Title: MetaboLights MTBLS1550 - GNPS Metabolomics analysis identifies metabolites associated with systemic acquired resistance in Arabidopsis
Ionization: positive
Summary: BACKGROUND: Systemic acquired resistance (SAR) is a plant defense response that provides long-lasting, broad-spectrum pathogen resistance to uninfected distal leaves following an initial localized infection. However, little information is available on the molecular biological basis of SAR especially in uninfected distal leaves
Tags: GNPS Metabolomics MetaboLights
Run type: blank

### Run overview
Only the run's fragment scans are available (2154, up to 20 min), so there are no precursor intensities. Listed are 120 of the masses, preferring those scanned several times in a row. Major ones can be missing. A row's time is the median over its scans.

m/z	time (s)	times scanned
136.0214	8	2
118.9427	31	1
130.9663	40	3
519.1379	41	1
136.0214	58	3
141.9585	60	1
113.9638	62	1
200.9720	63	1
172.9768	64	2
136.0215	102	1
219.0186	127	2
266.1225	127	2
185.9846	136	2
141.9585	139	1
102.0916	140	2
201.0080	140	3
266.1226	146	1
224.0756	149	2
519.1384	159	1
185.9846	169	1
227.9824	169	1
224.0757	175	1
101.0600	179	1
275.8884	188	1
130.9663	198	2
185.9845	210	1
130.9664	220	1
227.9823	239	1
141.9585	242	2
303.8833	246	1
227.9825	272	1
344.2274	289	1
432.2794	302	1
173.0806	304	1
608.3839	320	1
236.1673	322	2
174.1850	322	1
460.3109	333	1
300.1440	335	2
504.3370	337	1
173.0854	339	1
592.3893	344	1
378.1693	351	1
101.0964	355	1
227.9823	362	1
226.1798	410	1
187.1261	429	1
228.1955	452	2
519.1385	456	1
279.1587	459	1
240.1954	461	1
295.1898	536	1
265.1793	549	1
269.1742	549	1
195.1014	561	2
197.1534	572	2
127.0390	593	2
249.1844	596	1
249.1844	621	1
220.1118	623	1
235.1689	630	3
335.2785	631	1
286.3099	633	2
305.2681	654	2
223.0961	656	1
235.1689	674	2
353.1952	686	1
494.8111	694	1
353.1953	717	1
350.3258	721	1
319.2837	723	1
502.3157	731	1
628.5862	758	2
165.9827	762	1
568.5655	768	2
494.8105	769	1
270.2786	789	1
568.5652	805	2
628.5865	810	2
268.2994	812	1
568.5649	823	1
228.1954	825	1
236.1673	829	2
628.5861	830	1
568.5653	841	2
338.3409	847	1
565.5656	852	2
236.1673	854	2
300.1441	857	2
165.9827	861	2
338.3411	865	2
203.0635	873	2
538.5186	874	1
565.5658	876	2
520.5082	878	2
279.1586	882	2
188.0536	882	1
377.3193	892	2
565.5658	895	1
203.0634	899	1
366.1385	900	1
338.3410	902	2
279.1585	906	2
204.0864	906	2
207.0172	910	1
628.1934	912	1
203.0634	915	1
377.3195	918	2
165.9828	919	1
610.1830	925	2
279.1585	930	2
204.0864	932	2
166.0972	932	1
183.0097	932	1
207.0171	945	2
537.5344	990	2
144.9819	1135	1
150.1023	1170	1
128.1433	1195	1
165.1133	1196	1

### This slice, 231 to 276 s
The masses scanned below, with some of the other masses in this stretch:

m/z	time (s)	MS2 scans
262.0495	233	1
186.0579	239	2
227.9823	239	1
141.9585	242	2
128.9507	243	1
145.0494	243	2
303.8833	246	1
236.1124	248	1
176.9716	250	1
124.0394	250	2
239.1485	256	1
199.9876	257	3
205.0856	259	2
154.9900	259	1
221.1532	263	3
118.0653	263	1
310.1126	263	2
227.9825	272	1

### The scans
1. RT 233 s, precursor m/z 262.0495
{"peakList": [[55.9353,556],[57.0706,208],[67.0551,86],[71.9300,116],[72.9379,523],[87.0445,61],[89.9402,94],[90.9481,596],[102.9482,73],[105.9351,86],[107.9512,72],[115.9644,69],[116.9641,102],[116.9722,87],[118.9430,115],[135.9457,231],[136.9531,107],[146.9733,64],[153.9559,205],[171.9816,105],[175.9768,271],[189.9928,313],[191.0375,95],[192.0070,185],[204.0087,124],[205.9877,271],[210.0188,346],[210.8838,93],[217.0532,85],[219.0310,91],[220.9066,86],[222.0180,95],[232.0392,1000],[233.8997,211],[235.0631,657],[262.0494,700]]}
Reads as inorganic or metal-containing ion.

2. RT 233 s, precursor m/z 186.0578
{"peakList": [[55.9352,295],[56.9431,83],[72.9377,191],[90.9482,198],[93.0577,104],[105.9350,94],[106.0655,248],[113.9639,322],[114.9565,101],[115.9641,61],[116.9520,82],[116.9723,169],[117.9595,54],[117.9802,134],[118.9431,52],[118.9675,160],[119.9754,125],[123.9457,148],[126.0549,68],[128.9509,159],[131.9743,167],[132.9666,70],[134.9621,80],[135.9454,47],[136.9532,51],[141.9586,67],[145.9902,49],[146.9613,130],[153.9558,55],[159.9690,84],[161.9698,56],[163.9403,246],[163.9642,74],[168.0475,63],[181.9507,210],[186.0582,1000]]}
Tentative composition C8H12NO2S+. The call may need more than this one scan. Much of the strong signal is not assigned to this ion.

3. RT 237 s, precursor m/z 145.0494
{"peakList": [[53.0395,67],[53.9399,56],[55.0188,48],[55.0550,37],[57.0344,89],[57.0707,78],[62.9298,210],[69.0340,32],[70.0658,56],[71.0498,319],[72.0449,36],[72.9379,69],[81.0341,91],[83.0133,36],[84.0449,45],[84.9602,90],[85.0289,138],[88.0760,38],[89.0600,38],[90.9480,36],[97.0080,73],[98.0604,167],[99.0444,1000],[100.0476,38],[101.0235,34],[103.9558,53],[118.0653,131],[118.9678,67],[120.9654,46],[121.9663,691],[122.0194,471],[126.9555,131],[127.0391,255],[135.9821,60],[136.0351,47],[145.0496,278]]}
The ion is C6H9O4+.

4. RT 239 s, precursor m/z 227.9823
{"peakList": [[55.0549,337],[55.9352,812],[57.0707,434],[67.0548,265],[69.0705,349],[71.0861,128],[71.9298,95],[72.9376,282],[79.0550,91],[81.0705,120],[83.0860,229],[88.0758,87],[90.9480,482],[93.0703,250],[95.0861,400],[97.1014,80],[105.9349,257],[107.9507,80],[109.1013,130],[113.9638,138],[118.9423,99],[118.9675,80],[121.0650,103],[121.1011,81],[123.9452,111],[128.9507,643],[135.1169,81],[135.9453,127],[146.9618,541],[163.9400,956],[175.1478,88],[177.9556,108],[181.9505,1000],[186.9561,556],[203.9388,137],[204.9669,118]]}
Reads as inorganic or metal-containing ion.

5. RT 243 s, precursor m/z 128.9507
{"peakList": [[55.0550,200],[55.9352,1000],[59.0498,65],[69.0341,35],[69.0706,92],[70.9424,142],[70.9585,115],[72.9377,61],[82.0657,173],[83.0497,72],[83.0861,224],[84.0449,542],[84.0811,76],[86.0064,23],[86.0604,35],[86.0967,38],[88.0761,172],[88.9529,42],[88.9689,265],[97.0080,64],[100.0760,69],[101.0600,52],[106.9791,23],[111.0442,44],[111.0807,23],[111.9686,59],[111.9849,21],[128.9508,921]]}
Reads as inorganic or metal-containing ion.

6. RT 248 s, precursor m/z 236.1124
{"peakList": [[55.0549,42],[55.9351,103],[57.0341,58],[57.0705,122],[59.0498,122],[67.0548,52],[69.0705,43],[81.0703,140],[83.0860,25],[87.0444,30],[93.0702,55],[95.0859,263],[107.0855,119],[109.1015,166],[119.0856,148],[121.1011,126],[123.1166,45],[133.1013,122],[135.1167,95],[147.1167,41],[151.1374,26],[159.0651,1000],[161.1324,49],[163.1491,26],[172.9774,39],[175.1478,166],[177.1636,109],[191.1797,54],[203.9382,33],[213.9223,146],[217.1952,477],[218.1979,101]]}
Tentatively triacetin, CC(=O)OCC(COC(C)=O)OC(C)=O or a related isomer (C9H14O6, [M+NH4]+).
Structure candidates for C9H14O6 [M+NH4]+, most likely first:
  triacetin, CC(=O)OCC(COC(C)=O)OC(C)=O 45%
  1,1-diacetyloxypropan-2-yl acetate, CC(=O)OC(C)C(OC(C)=O)OC(C)=O 15%
  [2-acetyloxy-2-(2-oxopropoxy)ethyl] acetate, CC(=O)COC(COC(C)=O)OC(C)=O 5%
  none of these 35%
Peak assignments:
  55.0549 C4H7+
  57.0341 C3H5O+
  57.0705 C4H9+
  59.0498 C3H7O+
  67.0548 C5H7+
  69.0705 C5H9+
  81.0703 C6H9+
  93.0702 C7H9+
  95.0859 C7H11+
  107.0855 C8H11+
  109.1015 C8H13+
  159.0651 C7H11O4+

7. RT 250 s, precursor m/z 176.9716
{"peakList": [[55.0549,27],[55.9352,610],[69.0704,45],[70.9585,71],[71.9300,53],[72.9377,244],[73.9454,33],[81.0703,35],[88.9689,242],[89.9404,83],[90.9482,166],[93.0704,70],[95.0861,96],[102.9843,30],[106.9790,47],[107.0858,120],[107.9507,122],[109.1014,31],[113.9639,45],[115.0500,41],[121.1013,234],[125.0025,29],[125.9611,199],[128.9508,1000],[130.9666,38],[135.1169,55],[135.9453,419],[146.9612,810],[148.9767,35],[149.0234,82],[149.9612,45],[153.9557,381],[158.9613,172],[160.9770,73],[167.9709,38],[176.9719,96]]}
Reads as inorganic or metal-containing ion.

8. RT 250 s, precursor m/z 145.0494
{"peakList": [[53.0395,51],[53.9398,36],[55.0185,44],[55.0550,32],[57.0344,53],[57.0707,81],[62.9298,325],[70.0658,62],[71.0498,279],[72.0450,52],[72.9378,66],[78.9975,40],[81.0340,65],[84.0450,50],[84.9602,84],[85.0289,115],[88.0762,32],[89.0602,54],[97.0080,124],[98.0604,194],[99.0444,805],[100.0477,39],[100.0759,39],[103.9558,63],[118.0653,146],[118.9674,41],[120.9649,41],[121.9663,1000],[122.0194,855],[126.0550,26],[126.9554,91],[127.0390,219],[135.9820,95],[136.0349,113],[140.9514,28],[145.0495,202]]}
The ion is C6H9O4+. Much of the strong signal is not assigned to this ion.

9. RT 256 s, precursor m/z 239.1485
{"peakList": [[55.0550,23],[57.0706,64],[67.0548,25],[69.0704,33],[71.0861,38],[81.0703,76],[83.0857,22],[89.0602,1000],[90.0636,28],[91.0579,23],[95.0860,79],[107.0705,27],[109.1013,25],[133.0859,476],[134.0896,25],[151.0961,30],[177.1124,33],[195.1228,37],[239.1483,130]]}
Tentatively pentaethylene glycol, OCCOCCOCCOCCOCCO (C10H22O6, [M+H]+). Class: Organooxygen compounds.
Structure candidates for C10H22O6 [M+H]+, most likely first:
  pentaethylene glycol, OCCOCCOCCOCCOCCO 67%
  none of these 33%
Peak assignments:
  57.0706 C4H9+
  81.0703 C6H9+
  89.0602 C4H9O2+
  95.0860 C7H11+
  133.0859 C6H13O3+
  239.1483 C10H23O6+ precursor

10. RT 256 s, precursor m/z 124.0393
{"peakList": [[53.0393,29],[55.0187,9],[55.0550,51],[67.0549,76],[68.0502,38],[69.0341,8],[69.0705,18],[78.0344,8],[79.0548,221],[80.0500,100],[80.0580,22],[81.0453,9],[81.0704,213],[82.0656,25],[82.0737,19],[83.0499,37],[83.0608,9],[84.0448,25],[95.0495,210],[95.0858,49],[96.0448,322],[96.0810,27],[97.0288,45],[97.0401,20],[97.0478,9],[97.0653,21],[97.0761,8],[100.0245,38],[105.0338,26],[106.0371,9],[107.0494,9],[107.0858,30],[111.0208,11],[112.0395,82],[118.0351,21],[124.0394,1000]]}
Tentative composition C6H6NO2+. The call may need more than this one scan.

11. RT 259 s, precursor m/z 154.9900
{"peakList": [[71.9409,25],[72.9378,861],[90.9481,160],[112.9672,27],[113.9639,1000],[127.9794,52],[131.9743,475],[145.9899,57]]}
Reads as inorganic or metal-containing ion.

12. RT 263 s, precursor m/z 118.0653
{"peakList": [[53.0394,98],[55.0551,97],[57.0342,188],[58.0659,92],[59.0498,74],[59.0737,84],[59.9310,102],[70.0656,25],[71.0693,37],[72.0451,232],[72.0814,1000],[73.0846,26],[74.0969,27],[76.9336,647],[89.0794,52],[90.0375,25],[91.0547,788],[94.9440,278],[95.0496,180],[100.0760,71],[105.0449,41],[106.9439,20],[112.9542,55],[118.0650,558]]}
Tentative composition C8H8N+. A better scan would help confirm this. Much of the strong signal is not assigned to this ion.

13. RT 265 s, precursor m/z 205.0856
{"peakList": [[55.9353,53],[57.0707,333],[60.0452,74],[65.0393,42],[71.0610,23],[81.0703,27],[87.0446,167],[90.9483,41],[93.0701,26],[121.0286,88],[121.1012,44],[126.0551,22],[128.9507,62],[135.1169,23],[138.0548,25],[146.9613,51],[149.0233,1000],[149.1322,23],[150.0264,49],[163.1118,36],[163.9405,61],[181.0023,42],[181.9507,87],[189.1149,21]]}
Likely Monobutyl phthalate, CCCCOC(=O)c1ccccc1C(=O)O or a close isomer (C12H14O4, [M+H-H2O]+).
Structure candidates for C12H14O4 [M+H-H2O]+, most likely first:
  Monobutyl phthalate, CCCCOC(=O)c1ccccc1C(=O)O 31%
  none of these 69%
Peak assignments:
  57.0707 C4H9+
  65.0393 C5H5+
  87.0446 C4H7O2+
  121.0286 C7H5O2+
  121.1012 C9H13+
  149.0233 C8H5O3+

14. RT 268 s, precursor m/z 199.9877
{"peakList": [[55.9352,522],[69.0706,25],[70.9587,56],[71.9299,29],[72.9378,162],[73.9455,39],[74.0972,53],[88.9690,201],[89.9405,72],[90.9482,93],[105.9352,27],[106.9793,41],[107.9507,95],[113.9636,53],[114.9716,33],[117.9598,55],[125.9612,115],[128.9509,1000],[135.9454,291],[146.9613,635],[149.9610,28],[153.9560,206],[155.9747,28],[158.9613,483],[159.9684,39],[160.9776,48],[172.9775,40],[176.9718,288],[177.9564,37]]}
Reads as inorganic or metal-containing ion.

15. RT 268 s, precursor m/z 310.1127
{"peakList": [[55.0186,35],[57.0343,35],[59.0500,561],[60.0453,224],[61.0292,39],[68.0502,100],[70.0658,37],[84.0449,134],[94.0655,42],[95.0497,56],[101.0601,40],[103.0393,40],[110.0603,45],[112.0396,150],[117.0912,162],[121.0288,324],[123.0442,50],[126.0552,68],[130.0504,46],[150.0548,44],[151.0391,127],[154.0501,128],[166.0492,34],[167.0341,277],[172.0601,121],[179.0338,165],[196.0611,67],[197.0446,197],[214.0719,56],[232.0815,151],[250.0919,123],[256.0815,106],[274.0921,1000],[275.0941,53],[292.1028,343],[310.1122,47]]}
Likely N-acetylneuraminate, CC(=O)NC1C(O)CC(O)(C(=O)O)OC1C(O)C(O)CO or a close isomer (C11H19NO9, [M+H]+). Class: Organooxygen compounds.
Structure candidates for C11H19NO9 [M+H]+, most likely first:
  N-acetylneuraminate, CC(=O)NC1C(O)CC(O)(C(=O)O)OC1C(O)C(O)CO 33%
  Aceneuramic acid, CC(=O)NC(C(O)CC(=O)C(=O)O)C(O)C(O)C(O)CO 6%
  none of these 61%
Peak assignments:
  59.0500 C3H7O+
  60.0453 C2H6NO+
  68.0502 C4H6N+
  84.0449 C4H6NO+
  94.0655 C6H8N+
  95.0497 C6H7O+
  101.0601 C5H9O2+
  110.0603 C6H8NO+
  112.0396 C5H6NO2+
  117.0912 C6H13O2+
  121.0288 C7H5O2+
  123.0442 C7H7O2+
  126.0552 C6H8NO2+
  130.0504 C5H8NO3+
  150.0548 C8H8NO2+
  151.0391 C8H7O3+
  154.0501 C7H8NO3+
  167.0341 C8H7O4+
  172.0601 C7H10NO4+
  179.0338 C9H7O4+
  196.0611 C9H10NO4+
  197.0446 C9H9O5+
  214.0719 C9H12NO5+
  232.0815 C9H14NO6+
  250.0919 C9H16NO7+
  256.0815 C11H14NO6+
  274.0921 C11H16NO7+
  292.1028 C11H18NO8+
  310.1122 C11H20NO9+ precursor

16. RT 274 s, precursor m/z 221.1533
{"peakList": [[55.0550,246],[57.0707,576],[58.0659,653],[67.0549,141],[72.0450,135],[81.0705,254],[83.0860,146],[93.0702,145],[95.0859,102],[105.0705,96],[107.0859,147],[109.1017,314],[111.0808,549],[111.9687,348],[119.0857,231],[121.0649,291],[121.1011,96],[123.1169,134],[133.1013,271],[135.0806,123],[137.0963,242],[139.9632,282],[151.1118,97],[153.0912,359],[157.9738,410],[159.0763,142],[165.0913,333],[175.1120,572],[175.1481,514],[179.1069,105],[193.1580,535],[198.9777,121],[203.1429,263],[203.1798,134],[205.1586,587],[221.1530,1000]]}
The ion is C14H21O2+.
Peak assignments:
  55.0550 C4H7+
  57.0707 C4H9+
  67.0549 C5H7+
  81.0705 C6H9+
  83.0860 C6H11+
  93.0702 C7H9+
  95.0859 C7H11+
  105.0705 C8H9+
  107.0859 C8H11+
  109.1017 C8H13+
  111.0808 C7H11O+
  119.0857 C9H11+
  121.0649 C8H9O+
  121.1011 C9H13+
  123.1169 C9H15+
  133.1013 C10H13+
  135.0806 C9H11O+
  137.0963 C9H13O+
  151.1118 C10H15O+
  153.0912 C9H13O2+
  165.0913 C10H13O2+
  175.1120 C12H15O+
  175.1481 C13H19+
  179.1069 C11H15O2+
  193.1580 C13H21O+
  203.1429 C14H19O+
  221.1530 C14H21O2+ precursor

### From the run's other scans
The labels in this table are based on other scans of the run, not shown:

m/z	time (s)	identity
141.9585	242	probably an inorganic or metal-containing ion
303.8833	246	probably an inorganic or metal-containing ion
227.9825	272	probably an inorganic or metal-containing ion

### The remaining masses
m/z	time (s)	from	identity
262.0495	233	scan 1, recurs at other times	probably an inorganic or metal-containing ion (perhaps background, or a peak's tail)
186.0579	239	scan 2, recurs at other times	tentatively C8H12NO2S+ (the spectrum may be mixed) (perhaps background, or a peak's tail)
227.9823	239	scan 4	probably an inorganic or metal-containing ion
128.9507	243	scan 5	probably an inorganic or metal-containing ion
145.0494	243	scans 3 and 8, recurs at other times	probably C6H9O4+ (perhaps background, or a peak's tail)
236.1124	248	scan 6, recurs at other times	tentatively triacetin or an isomer, C9H14O6 [M+NH4]+ (perhaps background, or a peak's tail)
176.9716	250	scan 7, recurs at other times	probably an inorganic or metal-containing ion (perhaps background, or a peak's tail)
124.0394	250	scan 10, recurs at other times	tentatively C6H6NO2+ (perhaps background, or a peak's tail)
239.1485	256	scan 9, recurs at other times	tentatively pentaethylene glycol, C10H22O6 [M+H]+, usually a lab contaminant (perhaps background, or a peak's tail)
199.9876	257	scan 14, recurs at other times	probably an inorganic or metal-containing ion (perhaps background, or a peak's tail)
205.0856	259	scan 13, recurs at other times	likely Monobutyl phthalate or an isomer, C12H14O4 [M+H-H2O]+, usually a lab contaminant (perhaps background, or a peak's tail)
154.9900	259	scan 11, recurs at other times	probably an inorganic or metal-containing ion (perhaps background, or a peak's tail)
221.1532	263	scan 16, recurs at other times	C14H21O2+ (perhaps background, or a peak's tail)
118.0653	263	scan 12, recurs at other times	tentatively C8H8N+ (the spectrum may be mixed) (perhaps background, or a peak's tail)
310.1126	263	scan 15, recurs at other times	likely N-acetylneuraminate or an isomer, C11H19NO9 [M+H]+ (perhaps background, or a peak's tail)